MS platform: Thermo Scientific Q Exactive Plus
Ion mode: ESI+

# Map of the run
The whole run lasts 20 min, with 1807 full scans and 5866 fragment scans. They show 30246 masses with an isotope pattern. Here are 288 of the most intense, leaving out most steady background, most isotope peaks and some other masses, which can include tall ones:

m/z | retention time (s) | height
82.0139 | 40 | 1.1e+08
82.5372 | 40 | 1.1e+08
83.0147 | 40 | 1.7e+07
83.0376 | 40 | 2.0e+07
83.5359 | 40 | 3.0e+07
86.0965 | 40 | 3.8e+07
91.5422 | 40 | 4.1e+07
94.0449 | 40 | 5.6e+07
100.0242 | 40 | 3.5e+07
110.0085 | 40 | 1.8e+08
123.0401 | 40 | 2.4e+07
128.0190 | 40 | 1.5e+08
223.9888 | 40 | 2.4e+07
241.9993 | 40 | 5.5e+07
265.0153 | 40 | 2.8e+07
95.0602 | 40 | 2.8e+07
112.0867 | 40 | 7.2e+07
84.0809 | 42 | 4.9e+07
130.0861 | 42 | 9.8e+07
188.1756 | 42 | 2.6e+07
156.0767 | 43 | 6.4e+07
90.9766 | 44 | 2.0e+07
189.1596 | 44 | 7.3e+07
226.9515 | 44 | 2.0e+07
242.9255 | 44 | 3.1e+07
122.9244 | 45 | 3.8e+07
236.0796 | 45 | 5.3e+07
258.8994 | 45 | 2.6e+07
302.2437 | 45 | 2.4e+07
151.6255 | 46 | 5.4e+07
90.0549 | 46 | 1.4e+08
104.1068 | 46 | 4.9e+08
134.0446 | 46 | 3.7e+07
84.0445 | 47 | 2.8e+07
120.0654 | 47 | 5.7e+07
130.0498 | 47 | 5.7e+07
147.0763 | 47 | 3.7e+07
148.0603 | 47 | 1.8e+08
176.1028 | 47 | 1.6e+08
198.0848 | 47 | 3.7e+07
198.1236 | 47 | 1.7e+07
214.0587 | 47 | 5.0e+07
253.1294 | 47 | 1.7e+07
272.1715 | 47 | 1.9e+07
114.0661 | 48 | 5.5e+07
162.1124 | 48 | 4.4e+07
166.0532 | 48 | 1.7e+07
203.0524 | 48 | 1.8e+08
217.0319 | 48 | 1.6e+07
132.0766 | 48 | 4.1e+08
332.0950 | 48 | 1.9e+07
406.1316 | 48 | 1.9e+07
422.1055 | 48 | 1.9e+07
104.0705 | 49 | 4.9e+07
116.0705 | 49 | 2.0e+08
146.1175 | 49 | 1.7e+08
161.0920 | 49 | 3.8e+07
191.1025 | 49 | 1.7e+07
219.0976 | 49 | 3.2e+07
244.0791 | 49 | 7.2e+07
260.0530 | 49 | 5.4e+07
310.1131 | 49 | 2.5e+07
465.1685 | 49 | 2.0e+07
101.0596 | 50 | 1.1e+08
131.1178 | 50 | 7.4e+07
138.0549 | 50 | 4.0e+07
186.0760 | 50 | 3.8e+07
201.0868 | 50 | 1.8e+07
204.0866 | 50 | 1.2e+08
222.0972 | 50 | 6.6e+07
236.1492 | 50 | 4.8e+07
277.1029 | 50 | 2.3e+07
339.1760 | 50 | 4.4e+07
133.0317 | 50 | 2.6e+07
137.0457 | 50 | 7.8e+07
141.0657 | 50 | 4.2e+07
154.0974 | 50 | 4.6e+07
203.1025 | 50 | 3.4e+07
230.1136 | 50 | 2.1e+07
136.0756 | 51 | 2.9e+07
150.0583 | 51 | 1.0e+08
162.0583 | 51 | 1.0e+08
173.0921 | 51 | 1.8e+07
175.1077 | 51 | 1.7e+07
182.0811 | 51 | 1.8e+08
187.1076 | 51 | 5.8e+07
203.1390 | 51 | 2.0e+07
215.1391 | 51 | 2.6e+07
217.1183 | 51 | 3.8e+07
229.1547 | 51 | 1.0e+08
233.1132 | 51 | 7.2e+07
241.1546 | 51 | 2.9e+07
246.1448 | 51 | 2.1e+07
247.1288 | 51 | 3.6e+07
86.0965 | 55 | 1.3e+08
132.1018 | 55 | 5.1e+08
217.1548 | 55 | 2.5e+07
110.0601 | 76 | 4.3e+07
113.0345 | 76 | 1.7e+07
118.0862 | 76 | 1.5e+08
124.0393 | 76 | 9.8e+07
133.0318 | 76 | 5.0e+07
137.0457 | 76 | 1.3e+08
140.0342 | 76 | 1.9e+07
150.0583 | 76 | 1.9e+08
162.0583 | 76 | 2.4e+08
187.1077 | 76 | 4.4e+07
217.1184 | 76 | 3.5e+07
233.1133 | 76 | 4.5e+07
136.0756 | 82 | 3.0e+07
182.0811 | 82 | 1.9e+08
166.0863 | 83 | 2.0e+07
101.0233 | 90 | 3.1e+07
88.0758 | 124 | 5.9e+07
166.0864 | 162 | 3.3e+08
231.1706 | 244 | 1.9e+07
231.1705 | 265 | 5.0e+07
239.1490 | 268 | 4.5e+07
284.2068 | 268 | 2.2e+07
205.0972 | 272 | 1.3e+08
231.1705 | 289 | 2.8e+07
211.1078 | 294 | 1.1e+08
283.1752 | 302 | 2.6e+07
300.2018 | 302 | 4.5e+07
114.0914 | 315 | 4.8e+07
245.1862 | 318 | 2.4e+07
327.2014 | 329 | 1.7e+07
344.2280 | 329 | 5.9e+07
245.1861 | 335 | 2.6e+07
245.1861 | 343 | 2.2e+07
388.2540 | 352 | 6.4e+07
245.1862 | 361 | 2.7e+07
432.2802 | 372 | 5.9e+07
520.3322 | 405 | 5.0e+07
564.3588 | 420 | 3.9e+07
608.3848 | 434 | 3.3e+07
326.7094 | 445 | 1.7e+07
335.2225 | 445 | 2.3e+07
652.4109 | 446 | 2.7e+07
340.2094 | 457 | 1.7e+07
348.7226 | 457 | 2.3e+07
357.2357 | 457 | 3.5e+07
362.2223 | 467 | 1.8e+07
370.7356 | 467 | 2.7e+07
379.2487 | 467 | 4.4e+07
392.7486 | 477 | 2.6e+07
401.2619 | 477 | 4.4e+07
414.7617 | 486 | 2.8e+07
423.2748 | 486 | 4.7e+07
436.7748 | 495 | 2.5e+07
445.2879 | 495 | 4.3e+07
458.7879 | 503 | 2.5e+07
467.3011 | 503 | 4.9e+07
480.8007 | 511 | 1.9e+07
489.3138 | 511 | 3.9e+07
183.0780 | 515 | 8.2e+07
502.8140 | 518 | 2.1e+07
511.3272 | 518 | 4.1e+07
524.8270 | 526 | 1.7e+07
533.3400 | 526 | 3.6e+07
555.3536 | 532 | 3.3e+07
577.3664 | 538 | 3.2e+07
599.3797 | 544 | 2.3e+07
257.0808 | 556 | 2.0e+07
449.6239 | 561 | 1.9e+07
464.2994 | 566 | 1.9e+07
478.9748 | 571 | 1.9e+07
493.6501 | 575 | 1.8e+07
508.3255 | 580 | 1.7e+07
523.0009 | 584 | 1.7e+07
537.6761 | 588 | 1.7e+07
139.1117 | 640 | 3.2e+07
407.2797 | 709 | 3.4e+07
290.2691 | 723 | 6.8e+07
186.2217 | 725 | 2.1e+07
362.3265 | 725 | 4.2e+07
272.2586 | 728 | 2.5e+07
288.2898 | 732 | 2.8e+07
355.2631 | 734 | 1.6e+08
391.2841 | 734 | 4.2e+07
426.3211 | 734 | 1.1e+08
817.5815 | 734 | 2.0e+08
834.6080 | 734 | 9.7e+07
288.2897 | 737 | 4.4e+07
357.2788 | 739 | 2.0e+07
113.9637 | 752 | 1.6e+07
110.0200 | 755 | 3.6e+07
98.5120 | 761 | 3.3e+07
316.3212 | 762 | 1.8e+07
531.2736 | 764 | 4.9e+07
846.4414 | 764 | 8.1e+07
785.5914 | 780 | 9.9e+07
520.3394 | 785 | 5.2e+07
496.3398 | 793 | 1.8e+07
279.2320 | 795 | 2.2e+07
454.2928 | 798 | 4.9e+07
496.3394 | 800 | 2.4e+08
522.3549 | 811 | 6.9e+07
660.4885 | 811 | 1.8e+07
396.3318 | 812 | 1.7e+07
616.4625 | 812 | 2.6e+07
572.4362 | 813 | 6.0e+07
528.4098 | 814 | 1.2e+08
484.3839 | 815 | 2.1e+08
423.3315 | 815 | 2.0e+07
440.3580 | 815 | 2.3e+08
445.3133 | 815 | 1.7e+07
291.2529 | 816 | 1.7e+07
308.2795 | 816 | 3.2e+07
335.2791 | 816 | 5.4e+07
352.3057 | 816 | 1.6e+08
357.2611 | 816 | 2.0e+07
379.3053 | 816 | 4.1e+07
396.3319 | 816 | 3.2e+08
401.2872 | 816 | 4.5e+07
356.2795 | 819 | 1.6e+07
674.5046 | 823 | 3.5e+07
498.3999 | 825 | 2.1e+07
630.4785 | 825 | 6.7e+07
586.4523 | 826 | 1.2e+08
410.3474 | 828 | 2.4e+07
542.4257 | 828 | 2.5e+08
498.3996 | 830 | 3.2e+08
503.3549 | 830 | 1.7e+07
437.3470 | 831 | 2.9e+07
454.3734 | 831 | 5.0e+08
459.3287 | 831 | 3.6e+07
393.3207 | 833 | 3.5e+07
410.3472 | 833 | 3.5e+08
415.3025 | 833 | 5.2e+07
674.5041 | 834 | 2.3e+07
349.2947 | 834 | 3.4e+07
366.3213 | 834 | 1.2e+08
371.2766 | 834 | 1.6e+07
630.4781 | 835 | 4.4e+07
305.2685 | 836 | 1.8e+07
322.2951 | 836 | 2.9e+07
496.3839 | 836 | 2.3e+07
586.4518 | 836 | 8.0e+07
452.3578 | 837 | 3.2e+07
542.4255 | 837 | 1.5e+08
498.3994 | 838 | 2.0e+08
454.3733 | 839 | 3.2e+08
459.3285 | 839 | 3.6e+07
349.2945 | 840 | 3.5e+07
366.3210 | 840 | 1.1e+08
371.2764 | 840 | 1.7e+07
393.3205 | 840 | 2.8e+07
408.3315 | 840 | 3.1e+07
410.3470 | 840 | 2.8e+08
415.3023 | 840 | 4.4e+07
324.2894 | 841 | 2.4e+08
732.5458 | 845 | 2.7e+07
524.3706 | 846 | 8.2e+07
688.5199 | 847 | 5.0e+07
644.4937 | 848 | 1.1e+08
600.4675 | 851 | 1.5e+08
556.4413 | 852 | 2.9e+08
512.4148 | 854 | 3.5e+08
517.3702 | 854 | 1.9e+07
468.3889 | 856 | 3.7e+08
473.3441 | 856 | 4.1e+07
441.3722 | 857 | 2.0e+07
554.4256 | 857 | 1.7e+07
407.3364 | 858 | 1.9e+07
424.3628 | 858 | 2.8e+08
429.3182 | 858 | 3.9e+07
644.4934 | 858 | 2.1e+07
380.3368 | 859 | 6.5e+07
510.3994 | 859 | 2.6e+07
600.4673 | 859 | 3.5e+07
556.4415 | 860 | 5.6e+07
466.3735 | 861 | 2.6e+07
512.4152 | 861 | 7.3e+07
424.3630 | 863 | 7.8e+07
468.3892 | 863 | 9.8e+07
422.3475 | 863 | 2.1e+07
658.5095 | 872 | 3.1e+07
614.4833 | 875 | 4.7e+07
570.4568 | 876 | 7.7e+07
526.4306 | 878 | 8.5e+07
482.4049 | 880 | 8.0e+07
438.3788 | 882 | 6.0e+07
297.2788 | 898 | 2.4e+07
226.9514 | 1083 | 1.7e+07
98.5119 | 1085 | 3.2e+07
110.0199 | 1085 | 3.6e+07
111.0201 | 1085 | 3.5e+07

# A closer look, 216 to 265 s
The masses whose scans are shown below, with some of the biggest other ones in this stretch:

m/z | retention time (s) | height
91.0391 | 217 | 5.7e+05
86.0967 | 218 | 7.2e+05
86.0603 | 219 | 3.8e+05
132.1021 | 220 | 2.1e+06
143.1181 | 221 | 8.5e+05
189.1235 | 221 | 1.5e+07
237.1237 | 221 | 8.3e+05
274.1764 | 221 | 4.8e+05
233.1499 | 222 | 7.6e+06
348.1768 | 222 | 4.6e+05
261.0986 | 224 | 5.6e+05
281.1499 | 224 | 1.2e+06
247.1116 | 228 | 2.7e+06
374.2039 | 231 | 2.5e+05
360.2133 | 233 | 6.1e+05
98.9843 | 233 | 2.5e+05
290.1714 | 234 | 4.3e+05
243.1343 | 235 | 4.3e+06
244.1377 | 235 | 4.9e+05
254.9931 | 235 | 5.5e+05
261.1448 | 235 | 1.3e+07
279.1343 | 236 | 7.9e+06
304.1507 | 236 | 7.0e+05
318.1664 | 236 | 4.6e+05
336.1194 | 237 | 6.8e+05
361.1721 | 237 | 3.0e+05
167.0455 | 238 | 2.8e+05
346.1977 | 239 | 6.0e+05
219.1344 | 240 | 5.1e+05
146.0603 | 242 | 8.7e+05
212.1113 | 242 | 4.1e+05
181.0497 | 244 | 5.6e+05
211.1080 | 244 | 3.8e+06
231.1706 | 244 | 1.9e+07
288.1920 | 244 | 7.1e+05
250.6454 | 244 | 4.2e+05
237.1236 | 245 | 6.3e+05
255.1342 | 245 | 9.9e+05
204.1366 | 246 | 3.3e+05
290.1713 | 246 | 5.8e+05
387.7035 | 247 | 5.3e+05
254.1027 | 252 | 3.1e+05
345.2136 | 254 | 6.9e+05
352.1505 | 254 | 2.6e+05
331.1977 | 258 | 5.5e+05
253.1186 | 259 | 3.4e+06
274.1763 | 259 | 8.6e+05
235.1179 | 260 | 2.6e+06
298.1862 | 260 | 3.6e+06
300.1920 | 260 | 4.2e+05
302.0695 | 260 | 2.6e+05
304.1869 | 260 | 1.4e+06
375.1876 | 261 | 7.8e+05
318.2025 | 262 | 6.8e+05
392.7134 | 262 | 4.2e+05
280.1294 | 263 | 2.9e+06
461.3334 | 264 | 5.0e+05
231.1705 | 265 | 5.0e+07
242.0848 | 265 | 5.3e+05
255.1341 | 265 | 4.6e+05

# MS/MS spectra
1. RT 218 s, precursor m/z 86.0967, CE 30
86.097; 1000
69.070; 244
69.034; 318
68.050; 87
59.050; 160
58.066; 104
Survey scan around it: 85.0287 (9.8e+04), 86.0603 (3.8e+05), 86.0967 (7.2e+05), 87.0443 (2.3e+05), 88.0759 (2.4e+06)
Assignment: Composition C5H12N+; not identified further. This scan alone may not settle the call.

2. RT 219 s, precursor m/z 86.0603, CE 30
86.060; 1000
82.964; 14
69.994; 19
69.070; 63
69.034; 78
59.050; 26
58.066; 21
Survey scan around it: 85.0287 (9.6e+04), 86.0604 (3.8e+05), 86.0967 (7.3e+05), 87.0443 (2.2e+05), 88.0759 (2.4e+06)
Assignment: [M+H]+ of C4H7NO; best candidate, uncertain: 2-Pyrrolidinone, OC1=NCCC1. The spectrum may be mixed.
Peak assignments: 58.066 C3H8N+ loss of CO | 59.050 C3H7O+ loss of HCN | 69.034 C4H5O+ loss of NH3 | 86.060 C4H8NO+ precursor
Candidates, with the chance of each: 2-Pyrrolidinone, OC1=NCCC1 as [M+H]+ 53% | gamma-Aminobutyric acid, NCCCC(=O)O as [M+H-H2O]+ 3% | none of these 44%

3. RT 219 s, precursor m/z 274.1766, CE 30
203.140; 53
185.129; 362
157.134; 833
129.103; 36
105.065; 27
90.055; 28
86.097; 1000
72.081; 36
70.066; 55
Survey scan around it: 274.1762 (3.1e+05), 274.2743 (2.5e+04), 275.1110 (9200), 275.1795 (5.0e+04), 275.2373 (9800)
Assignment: Ion C12H24N3O4+, likely [M+H]+ of C12H23N3O4; structure open. Likely class: Polypeptides.
Peak assignments: 70.066 C4H8N+ | 86.097 C5H12N+ | 157.134 C8H17N2O+ | 185.129 C9H17N2O2+ loss of C3H7NO2 | 203.140 C9H19N2O3+ loss of C3H5NO
Candidates for C12H23N3O4 [M+H]+, with the chance of each: Ile-Ala-Ala, CCC(C)C(N)C(=O)NC(C)C(=O)NC(C)C(=O)O 13% | Leu-Ala-Ala, CC(C)CC(N)C(=O)NC(C)C(=O)NC(C)C(=O)O 7% | Ala-Ile-Ala, CCC(C)C(NC(=O)C(C)N)C(=O)NC(C)C(=O)O 5% | Ala-Leu-Ala, CC(C)CC(NC(=O)C(C)N)C(=O)NC(C)C(=O)O 3% | none of these 72%

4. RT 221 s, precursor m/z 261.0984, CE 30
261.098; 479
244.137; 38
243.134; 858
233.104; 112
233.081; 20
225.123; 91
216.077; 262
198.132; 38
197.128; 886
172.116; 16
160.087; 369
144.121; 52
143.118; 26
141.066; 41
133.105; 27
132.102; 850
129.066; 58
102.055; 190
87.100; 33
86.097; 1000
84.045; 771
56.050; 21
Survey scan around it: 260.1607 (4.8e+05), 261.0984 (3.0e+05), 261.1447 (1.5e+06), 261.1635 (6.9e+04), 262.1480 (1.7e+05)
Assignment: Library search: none. No formula scored well. Small ions: 160.087 C9H10N3+, 132.102 C6H14NO2+, 129.066 C5H9N2O2+, 102.055 C4H8NO2+, 86.097 C5H12N+, 84.045 C4H6NO+. Commonly read as 86.097 (leucine or isoleucine immonium), 84.045 (glutamate or glutamine fragment), though other structures fit. The spectrum may be mixed.

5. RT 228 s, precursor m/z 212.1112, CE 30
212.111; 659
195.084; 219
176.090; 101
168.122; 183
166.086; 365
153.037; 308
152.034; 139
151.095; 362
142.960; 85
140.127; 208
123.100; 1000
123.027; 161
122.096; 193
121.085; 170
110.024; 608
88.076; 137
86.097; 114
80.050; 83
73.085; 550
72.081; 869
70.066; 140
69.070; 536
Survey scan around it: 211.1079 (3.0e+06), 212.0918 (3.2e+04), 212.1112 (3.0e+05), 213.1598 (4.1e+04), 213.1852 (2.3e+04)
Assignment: Composition C10H15N2O3+; not identified further. What was isolated is the M+1 isotope of that ion.

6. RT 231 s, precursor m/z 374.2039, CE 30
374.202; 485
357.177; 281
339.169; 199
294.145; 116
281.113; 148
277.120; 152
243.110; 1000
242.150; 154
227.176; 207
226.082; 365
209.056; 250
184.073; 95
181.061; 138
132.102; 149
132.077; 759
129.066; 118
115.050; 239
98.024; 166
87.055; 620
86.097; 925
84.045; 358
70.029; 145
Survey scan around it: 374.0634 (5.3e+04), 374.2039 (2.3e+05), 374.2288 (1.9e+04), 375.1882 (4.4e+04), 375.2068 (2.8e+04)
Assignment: [M+H]+ of C15H27N5O6; a weak lead is Asn-Gln-Ile, CCC(C)C(NC(=O)C(CCC(N)=O)NC(=O)C(N)CC(N)=O)C(=O)O or something close to it.
Peak assignments: 70.029 C3H4NO+ | 84.045 C4H6NO+ | 86.097 C5H12N+ | 87.055 C3H7N2O+ | 98.024 C4H4NO2+ | 115.050 C4H7N2O2+ | 129.066 C5H9N2O2+ | 132.077 C4H10N3O2+ | 132.102 C6H14NO2+ | 181.061 C8H9N2O3+ | 226.082 C9H12N3O4+ | 227.176 C12H23N2O2+ | 242.150 C11H20N3O3+ | 243.110 C9H15N4O4+ | 281.113 C13H17N2O5+ | 294.145 C14H20N3O4+ | 357.177 C15H25N4O6+ loss of NH3 | 374.202 C15H28N5O6+ precursor
Candidates for C15H27N5O6 [M+H]+, with the chance of each: Asn-Gln-Ile, CCC(C)C(NC(=O)C(CCC(N)=O)NC(=O)C(N)CC(N)=O)C(=O)O 20% | Asn-Gln-Leu, CC(C)CC(NC(=O)C(CCC(N)=O)NC(=O)C(N)CC(N)=O)C(=O)O 11% | none of these 69%

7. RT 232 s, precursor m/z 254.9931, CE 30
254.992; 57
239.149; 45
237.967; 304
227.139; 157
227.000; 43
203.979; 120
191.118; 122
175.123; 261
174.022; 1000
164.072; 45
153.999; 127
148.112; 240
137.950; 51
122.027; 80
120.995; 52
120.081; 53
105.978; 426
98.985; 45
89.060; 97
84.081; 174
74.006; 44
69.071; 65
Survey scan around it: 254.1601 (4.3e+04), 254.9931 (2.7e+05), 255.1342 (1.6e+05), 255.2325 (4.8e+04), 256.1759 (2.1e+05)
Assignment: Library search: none. No formula scored well. Precursor loses NH3 to 237.967.

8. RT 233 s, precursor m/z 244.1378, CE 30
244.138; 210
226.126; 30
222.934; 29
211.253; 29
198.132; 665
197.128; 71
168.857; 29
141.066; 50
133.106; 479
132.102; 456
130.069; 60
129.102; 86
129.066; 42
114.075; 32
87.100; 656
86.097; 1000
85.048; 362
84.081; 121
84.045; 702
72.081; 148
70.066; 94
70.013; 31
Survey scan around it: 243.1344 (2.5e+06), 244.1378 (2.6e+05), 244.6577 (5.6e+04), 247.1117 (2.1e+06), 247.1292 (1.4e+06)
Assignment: Ion C11H19N2O4+, likely [M+H]+ of C11H18N2O4; structure open. What was isolated is the M+1 isotope of that ion.

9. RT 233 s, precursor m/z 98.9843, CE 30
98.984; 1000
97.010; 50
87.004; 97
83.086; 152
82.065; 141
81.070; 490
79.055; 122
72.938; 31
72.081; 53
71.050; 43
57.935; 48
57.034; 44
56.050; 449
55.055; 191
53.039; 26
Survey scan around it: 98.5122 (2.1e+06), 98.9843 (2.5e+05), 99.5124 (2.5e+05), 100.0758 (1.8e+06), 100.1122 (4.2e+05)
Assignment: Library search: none. No formula scored well. The spectrum may be mixed.

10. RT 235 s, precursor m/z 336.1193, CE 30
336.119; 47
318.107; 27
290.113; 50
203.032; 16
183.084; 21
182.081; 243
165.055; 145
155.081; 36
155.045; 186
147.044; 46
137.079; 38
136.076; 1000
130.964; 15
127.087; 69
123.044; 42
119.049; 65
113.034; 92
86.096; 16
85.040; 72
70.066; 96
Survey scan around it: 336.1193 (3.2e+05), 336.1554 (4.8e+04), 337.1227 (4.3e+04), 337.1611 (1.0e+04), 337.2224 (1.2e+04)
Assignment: Ion C15H18N3O6+, likely [M+H]+ of C15H17N3O6; structure open. Likely class: Carboxylic acids and derivatives.
Peak assignments: 70.066 C4H8N+ | 85.040 C3H5N2O+ | 113.034 C4H5N2O2+ | 119.049 C8H7O+ | 123.044 C7H7O2+ | 127.087 C6H11N2O+ | 136.076 C8H10NO+ | 147.044 C9H7O2+ | 155.045 C6H7N2O3+ | 165.055 C9H9O3+ | 182.081 C9H12NO3+ | 290.113 C14H16N3O4+ loss of CH2O2 | 336.119 C15H18N3O6+ precursor
Candidates for C15H17N3O6 [M+H]+, with the chance of each: O=C(CC1NC(=O)CNC1=O)NC(Cc1ccc(O)cc1)C(=O)O (in silico) 18% | none of these 82%

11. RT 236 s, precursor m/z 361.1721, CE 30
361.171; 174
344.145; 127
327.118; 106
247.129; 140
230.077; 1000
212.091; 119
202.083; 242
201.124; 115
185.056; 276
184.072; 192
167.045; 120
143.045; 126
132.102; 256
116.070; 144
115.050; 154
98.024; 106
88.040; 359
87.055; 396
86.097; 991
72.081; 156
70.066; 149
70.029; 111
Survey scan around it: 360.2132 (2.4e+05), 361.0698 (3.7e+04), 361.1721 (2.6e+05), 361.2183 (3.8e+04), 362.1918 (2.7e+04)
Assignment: Ion C14H25N4O7+, likely [M+H]+ of C14H24N4O7; structure open.
Peak assignments: 70.029 C3H4NO+ | 70.066 C4H8N+ | 72.081 C4H10N+ | 86.097 C5H12N+ | 87.055 C3H7N2O+ | 88.040 C3H6NO2+ | 98.024 C4H4NO2+ | 115.050 C4H7N2O2+ | 116.070 C5H10NO2+ | 132.102 C6H14NO2+ | 143.045 C5H7N2O3+ | 167.045 C7H7N2O3+ | 184.072 C7H10N3O3+ | 185.056 C7H9N2O4+ | 201.124 C9H17N2O3+ | 202.083 C7H12N3O4+ | 212.091 C8H12N4O3+• | 230.077 C8H12N3O5+ | 247.129 C10H19N2O5+ | 344.145 C14H22N3O7+ loss of NH3 | 361.171 C14H25N4O7+ precursor

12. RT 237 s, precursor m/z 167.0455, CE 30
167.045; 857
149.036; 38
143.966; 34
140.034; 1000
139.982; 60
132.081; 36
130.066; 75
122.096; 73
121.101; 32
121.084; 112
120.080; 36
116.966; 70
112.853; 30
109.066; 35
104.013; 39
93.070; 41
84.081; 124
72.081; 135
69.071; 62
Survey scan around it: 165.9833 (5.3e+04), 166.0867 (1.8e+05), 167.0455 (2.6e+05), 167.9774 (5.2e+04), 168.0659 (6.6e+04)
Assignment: [M+H]+ of C7H6N2O3; best candidate, uncertain: 6-carbamoylpyridine-2-carboxylic acid, NC(=O)c1cccc(C(=O)O)n1. Likely class: Pyridines and derivatives. This scan alone may not settle the call.
Peak assignments: 140.034 C6H6NO3+ loss of HCN | 167.045 C7H7N2O3+ precursor
Candidates for C7H6N2O3 [M+H]+, with the chance of each: 6-carbamoylpyridine-2-carboxylic acid, NC(=O)c1cccc(C(=O)O)n1 67% | none of these 33%

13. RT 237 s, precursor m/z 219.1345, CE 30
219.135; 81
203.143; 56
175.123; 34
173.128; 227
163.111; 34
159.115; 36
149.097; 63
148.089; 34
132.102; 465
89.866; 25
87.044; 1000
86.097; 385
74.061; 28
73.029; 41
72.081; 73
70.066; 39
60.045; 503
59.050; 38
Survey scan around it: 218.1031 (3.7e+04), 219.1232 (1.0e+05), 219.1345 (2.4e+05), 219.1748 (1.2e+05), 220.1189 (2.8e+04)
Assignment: [M+H]+ of C9H18N2O4; a weak lead is Serylleucine, CC(C)CC(NC(=O)C(N)CO)C(=O)O or something close to it. Likely class: Carboxylic acids and derivatives. The spectrum may be mixed.
Peak assignments: 60.045 C2H6NO+ | 72.081 C4H10N+ | 73.029 C3H5O2+ | 86.097 C5H12N+ | 87.044 C4H7O2+ | 132.102 C6H14NO2+ loss of C3H5NO2 | 173.128 C8H17N2O2+ loss of CH2O2 | 219.135 C9H19N2O4+ precursor
Candidates for C9H18N2O4 [M+H]+, with the chance of each: Serylleucine, CC(C)CC(NC(=O)C(N)CO)C(=O)O 42% | Ser-Ile, CCC(C)C(NC(=O)C(N)CO)C(=O)O 8% | none of these 50%

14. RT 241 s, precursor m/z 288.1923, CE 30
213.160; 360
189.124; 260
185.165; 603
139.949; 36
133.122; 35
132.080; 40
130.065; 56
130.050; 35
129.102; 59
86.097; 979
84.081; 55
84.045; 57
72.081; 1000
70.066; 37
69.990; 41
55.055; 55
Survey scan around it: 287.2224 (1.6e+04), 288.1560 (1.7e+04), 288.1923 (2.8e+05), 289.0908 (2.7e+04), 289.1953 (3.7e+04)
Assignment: [M+H]+ of C13H25N3O4; a weak lead is Ile-Val-Gly, CCC(C)C(N)C(=O)NC(C(=O)NCC(=O)O)C(C)C or something close to it. Likely class: Polypeptides.
Peak assignments: 55.055 C4H7+ | 72.081 C4H10N+ | 84.045 C4H6NO+ | 84.081 C5H10N+ | 86.097 C5H12N+ | 129.102 C6H13N2O+ | 130.065 C9H8N+ | 185.165 C10H21N2O+ | 189.124 C8H17N2O3+ loss of C5H9NO | 213.160 C11H21N2O2+ loss of C2H5NO2
Candidates for C13H25N3O4 [M+H]+, with the chance of each: Ile-Val-Gly, CCC(C)C(N)C(=O)NC(C(=O)NCC(=O)O)C(C)C 40% | Val-Ile-Gly, CCC(C)C(NC(=O)C(N)C(C)C)C(=O)NCC(=O)O 4% | none of these 56%

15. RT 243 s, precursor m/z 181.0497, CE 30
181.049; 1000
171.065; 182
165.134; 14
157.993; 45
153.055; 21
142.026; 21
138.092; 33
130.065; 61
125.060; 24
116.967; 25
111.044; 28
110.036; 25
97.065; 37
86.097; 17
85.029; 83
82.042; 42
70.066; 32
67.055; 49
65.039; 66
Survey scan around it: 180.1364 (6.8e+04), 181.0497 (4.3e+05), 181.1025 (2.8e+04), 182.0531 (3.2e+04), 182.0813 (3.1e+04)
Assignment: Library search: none. No formula scored well. Precursor loses CO to 153.055. Small ions: 153.055 C8H9O3+, 130.065 C9H8N+, 125.060 C7H9O2+, 111.044 C6H7O2+, 85.029 C4H5O2+, 67.055 C5H7+, 65.039 C5H5+. Commonly read as 130.065 (indole methylene), though other structures fit.

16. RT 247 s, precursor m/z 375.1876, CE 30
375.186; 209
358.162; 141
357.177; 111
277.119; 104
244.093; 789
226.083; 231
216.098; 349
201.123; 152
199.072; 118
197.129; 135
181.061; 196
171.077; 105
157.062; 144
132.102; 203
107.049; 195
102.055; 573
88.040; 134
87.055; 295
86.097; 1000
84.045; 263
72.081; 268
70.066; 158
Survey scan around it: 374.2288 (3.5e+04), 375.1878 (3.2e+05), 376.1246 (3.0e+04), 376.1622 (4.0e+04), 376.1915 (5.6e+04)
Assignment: [M+H]+ of C15H26N4O7; a weak lead is Asn-Glu-Ile, CCC(C)C(NC(=O)C(CCC(=O)O)NC(=O)C(N)CC(N)=O)C(=O)O or something close to it.
Peak assignments: 70.066 C4H8N+ | 72.081 C4H10N+ | 84.045 C4H6NO+ | 86.097 C5H12N+ | 87.055 C3H7N2O+ | 88.040 C3H6NO2+ | 102.055 C4H8NO2+ | 107.049 C7H7O+ | 132.102 C6H14NO2+ | 157.062 C6H9N2O3+ | 171.077 C7H11N2O3+ | 181.061 C8H9N2O3+ | 197.129 C10H17N2O2+ | 199.072 C8H11N2O4+ | 201.123 C9H17N2O3+ | 216.098 C8H14N3O4+ | 226.083 C9H12N3O4+ | 244.093 C9H14N3O5+ | 277.119 C14H17N2O4+ | 357.177 C15H25N4O6+ loss of H2O | 358.162 C15H24N3O7+ loss of NH3 | 375.186 C15H27N4O7+ precursor
Candidates for C15H26N4O7 [M+H]+, with the chance of each: Asn-Glu-Ile, CCC(C)C(NC(=O)C(CCC(=O)O)NC(=O)C(N)CC(N)=O)C(=O)O 34% | Asn-Glu-Leu, CC(C)CC(NC(=O)C(CCC(=O)O)NC(=O)C(N)CC(N)=O)C(=O)O 3% | none of these 63%

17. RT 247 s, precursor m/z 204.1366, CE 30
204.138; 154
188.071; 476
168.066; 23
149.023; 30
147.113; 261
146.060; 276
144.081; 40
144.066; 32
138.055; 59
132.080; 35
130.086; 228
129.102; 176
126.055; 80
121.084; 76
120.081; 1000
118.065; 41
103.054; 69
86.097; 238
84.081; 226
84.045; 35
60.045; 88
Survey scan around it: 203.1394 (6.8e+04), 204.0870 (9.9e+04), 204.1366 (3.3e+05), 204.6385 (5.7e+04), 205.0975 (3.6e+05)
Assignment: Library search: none. No formula scored well. Small ions: 120.081 C8H10N+, 103.054 C8H7+, 86.097 C5H12N+, 84.081 C5H10N+. Commonly read as 120.081 (phenylalanine immonium), 86.097 (leucine or isoleucine immonium), 84.081 (lysine or pipecolate immonium), though other structures fit.

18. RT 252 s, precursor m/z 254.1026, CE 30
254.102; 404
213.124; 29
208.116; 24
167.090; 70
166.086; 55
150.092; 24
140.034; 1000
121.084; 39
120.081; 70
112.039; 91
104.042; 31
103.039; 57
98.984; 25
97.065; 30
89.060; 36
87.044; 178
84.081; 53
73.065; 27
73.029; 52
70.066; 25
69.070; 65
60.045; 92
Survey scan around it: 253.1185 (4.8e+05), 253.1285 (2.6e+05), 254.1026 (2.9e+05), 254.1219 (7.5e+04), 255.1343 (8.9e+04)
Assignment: Ion C12H16NO5+, likely [M+H]+ of C12H15NO5; structure open.
Peak assignments: 60.045 C2H6NO+ | 69.070 C5H9+ | 73.029 C3H5O2+ | 84.081 C5H10N+ | 87.044 C4H7O2+ | 103.039 C4H7O3+ | 112.039 C5H6NO2+ | 120.081 C8H10N+ | 140.034 C6H6NO3+ | 166.086 C9H12NO2+ loss of C3H4O3 | 254.102 C12H16NO5+ precursor

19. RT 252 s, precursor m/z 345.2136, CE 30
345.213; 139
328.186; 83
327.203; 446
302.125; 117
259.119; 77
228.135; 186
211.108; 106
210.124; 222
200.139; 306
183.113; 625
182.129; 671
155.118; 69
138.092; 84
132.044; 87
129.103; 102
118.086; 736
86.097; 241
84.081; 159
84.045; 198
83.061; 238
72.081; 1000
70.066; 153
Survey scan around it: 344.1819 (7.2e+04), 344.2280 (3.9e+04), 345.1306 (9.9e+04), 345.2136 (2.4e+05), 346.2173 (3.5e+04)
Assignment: [M+H]+ of C15H28N4O5; a weak lead is Gln-Val-Val, CC(C)C(NC(=O)C(NC(=O)C(N)CCC(N)=O)C(C)C)C(=O)O or something close to it.
Peak assignments: 70.066 C4H8N+ | 72.081 C4H10N+ | 83.061 C4H7N2+ | 84.045 C4H6NO+ | 84.081 C5H10N+ | 86.097 C5H12N+ | 118.086 C5H12NO2+ | 129.103 C6H13N2O+ | 132.044 C8H6NO+ | 138.092 C8H12NO+ | 155.118 C8H15N2O+ | 182.129 C9H16N3O+ | 183.113 C9H15N2O2+ | 200.139 C9H18N3O2+ | 210.124 C10H16N3O2+ | 211.108 C10H15N2O3+ | 228.135 C10H18N3O3+ | 327.203 C15H27N4O4+ loss of H2O | 345.213 C15H29N4O5+ precursor
Candidates for C15H28N4O5 [M+H]+, with the chance of each: Gln-Val-Val, CC(C)C(NC(=O)C(NC(=O)C(N)CCC(N)=O)C(C)C)C(=O)O 39% | none of these 61%

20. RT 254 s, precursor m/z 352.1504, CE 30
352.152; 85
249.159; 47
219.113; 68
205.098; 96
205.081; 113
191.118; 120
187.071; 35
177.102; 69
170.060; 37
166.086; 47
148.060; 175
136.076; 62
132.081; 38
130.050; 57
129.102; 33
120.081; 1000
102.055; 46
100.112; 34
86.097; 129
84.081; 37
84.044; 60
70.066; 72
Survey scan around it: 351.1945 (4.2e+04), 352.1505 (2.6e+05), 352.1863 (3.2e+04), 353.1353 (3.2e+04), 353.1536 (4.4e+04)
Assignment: [M+H]+ of C16H21N3O6; probably Phe-Gly-Glu, NC(Cc1ccccc1)C(=O)NCC(=O)NC(CCC(=O)O)C(=O)O or a near isomer. Likely class: Polypeptides.
Peak assignments: 70.066 C4H8N+ | 84.044 C4H6NO+ | 86.097 C5H12N+ | 102.055 C4H8NO2+ | 120.081 C8H10N+ | 130.050 C5H8NO3+ | 136.076 C8H10NO+ | 148.060 C5H10NO4+ | 166.086 C9H12NO2+ | 177.102 C10H13N2O+ | 191.118 C11H15N2O+ | 219.113 C12H15N2O2+ | 249.159 C14H21N2O2+ | 352.152 C16H22N3O6+ precursor

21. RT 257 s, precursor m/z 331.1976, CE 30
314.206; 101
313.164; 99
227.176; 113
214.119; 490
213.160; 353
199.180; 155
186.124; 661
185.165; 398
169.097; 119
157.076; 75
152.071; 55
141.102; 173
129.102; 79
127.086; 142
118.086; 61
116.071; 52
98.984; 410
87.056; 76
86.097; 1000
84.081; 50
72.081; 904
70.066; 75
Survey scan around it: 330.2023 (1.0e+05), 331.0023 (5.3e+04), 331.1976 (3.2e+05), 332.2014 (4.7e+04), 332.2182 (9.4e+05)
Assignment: [M+H]+ of C14H26N4O5; a weak lead is Asn-Val-Val, CC(C)C(NC(=O)C(NC(=O)C(N)CC(N)=O)C(C)C)C(=O)O or something close to it.
Peak assignments: 70.066 C4H8N+ | 72.081 C4H10N+ | 84.081 C5H10N+ | 86.097 C5H12N+ | 87.056 C3H7N2O+ | 116.071 C5H10NO2+ | 118.086 C5H12NO2+ | 127.086 C6H11N2O+ | 129.102 C6H13N2O+ | 141.102 C7H13N2O+ | 152.071 C8H10NO2+ | 157.076 C10H9N2+ | 169.097 C8H13N2O2+ | 185.165 C10H21N2O+ | 186.124 C8H16N3O2+ | 199.180 C11H23N2O+ | 213.160 C11H21N2O2+ | 214.119 C9H16N3O3+ | 227.176 C12H23N2O2+
Candidates for C14H26N4O5 [M+H]+, with the chance of each: Asn-Val-Val, CC(C)C(NC(=O)C(NC(=O)C(N)CC(N)=O)C(C)C)C(=O)O 37% | none of these 63%

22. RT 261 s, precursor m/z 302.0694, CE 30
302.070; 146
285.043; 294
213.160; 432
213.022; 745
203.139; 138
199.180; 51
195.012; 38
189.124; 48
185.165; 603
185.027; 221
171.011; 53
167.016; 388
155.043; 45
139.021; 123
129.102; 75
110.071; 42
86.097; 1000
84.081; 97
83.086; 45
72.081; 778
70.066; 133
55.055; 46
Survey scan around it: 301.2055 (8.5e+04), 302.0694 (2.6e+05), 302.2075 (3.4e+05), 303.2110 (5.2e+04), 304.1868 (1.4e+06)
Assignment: Composition C12H16NO6S+; not identified further. This scan alone may not settle the call. The spectrum may be mixed.
Peak assignments: 55.055 C4H7+ | 70.066 C4H8N+ | 72.081 C4H10N+ | 83.086 C6H11+ | 84.081 C5H10N+ | 86.097 C5H12N+ | 139.021 C7H7OS+ | 167.016 C8H7O2S+ | 171.011 C7H7O3S+ | 185.027 C8H9O3S+ | 213.022 C9H9O4S+ loss of C3H7NO2 | 285.043 C12H13O6S+ loss of NH3 | 302.070 C12H16NO6S+ precursor
Candidates for C12H15NO6S [M+H]+, with the chance of each: NC(CSc1cc(CCC(=O)O)cc(O)c1O)C(=O)O (in silico) 11% | none of these 89%

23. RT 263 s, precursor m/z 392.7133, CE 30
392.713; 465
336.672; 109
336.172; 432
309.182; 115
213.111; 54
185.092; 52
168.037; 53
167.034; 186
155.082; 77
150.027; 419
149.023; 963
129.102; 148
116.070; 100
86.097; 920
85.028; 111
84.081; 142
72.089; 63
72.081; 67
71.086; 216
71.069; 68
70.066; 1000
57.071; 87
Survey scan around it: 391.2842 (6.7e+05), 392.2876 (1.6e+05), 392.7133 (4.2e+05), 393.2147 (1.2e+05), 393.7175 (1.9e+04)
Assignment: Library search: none. No formula scored well. Small ions: 155.082 C7H11N2O2+, 129.102 C6H13N2O+, 116.070 C5H10NO2+, 86.097 C5H12N+, 85.028 C4H5O2+, 84.081 C5H10N+, 72.081 C4H10N+, 71.086 C5H11+, 70.066 C4H8N+. Commonly read as 86.097 (leucine or isoleucine immonium), 70.066 (proline immonium), though other structures fit.

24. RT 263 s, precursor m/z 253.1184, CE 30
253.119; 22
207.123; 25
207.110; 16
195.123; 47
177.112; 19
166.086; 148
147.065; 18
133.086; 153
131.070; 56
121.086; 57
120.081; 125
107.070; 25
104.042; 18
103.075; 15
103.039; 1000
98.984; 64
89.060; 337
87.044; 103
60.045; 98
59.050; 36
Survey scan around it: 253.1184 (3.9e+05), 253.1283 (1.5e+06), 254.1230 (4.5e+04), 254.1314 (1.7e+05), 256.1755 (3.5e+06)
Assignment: [M+H]+ of C12H16N2O4; a weak lead is Ser-phe, NC(CO)C(=O)NC(Cc1ccccc1)C(=O)O or something close to it. Likely class: Carboxylic acids and derivatives. The spectrum may be mixed.
Peak assignments: 60.045 C2H6NO+ | 87.044 C4H7O2+ | 89.060 C4H9O2+ | 103.039 C4H7O3+ | 120.081 C8H10N+ | 131.070 C6H11O3+ | 166.086 C9H12NO2+ loss of C3H5NO2 | 253.119 C12H17N2O4+ precursor

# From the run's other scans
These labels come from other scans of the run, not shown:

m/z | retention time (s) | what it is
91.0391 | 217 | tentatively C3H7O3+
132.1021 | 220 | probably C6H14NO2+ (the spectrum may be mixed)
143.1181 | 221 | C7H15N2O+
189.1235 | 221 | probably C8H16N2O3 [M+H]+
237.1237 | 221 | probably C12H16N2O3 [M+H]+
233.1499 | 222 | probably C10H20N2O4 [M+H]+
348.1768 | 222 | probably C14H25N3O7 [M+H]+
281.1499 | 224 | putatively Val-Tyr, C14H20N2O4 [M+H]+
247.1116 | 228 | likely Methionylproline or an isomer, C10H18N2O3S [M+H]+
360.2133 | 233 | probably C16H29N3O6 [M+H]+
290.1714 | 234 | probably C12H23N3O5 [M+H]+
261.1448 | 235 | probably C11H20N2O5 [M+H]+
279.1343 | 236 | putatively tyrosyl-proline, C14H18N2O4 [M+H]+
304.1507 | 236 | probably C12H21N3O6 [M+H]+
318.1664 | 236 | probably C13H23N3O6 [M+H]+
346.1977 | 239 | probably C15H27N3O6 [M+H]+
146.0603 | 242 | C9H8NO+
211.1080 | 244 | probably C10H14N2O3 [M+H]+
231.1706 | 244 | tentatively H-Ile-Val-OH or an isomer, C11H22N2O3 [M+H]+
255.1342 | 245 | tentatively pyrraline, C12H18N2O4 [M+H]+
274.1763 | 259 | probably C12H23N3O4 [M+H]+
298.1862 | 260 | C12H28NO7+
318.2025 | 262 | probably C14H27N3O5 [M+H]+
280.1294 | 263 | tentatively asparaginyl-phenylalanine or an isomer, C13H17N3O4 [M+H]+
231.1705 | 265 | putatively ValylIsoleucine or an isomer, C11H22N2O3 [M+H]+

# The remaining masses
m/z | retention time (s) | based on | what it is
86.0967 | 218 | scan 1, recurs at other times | probably C5H12N+ (perhaps background, or a peak's tail)
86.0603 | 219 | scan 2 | tentatively 2-Pyrrolidinone, C4H7NO [M+H]+ (the spectrum may be mixed)
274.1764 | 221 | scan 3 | probably C12H23N3O4 [M+H]+
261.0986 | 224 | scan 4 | not assigned
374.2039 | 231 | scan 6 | tentatively Asn-Gln-Ile or an isomer, C15H27N5O6 [M+H]+
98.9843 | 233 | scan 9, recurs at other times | not assigned (perhaps background, or a peak's tail)
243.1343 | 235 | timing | probably [M+H-H2O]+ of the molecule that gives 261.1448 (C11H20N2O5)
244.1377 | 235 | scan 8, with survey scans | probably an isotope peak of 243.1343
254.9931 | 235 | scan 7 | not assigned
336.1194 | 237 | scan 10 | probably C15H17N3O6 [M+H]+
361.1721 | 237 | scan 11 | probably C14H24N4O7 [M+H]+
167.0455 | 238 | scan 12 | tentatively 6-carbamoylpyridine-2-carboxylic acid, C7H6N2O3 [M+H]+
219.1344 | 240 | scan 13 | tentatively Serylleucine or an isomer, C9H18N2O4 [M+H]+ (the spectrum may be mixed)
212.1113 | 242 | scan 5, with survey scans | probably an isotope peak of 211.1080
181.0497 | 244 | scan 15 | not assigned
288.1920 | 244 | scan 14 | tentatively Ile-Val-Gly or an isomer, C13H25N3O4 [M+H]+
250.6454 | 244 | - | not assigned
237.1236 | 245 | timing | probably [M+H-H2O]+ of the molecule that gives 255.1342 (tentatively pyrraline)
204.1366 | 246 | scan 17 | not assigned
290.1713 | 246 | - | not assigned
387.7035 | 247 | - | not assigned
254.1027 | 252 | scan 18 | probably C12H15NO5 [M+H]+
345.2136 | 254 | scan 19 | tentatively Gln-Val-Val or an isomer, C15H28N4O5 [M+H]+
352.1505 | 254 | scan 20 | likely Phe-Gly-Glu or an isomer, C16H21N3O6 [M+H]+
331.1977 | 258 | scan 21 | tentatively Asn-Val-Val or an isomer, C14H26N4O5 [M+H]+
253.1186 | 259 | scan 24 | tentatively Ser-phe or an isomer, C12H16N2O4 [M+H]+ (the spectrum may be mixed)
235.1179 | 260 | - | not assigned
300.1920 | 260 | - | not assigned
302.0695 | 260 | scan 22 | probably C12H16NO6S+ (the spectrum may be mixed)
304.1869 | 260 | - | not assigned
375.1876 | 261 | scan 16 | tentatively Asn-Glu-Ile or an isomer, C15H26N4O7 [M+H]+
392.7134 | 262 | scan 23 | not assigned
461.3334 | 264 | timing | probably [2M+H]+ of the molecule that gives 231.1705 (putatively ValylIsoleucine or an isomer)
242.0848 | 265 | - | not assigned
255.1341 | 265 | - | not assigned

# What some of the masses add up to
- At 235 s, 2 masses probably come from one molecule, C11H20N2O5: 261.1448 [M+H]+ and 243.1343 [M+H-H2O]+.
- At 245 s, 2 masses probably come from one molecule, tentatively pyrraline (C12H18N2O4): 255.1342 [M+H]+ and 237.1236 [M+H-H2O]+.
- At 265 s, 2 masses probably come from one molecule, putatively ValylIsoleucine or an isomer (C11H22N2O3): 231.1705 [M+H]+ and 461.3334 [2M+H]+.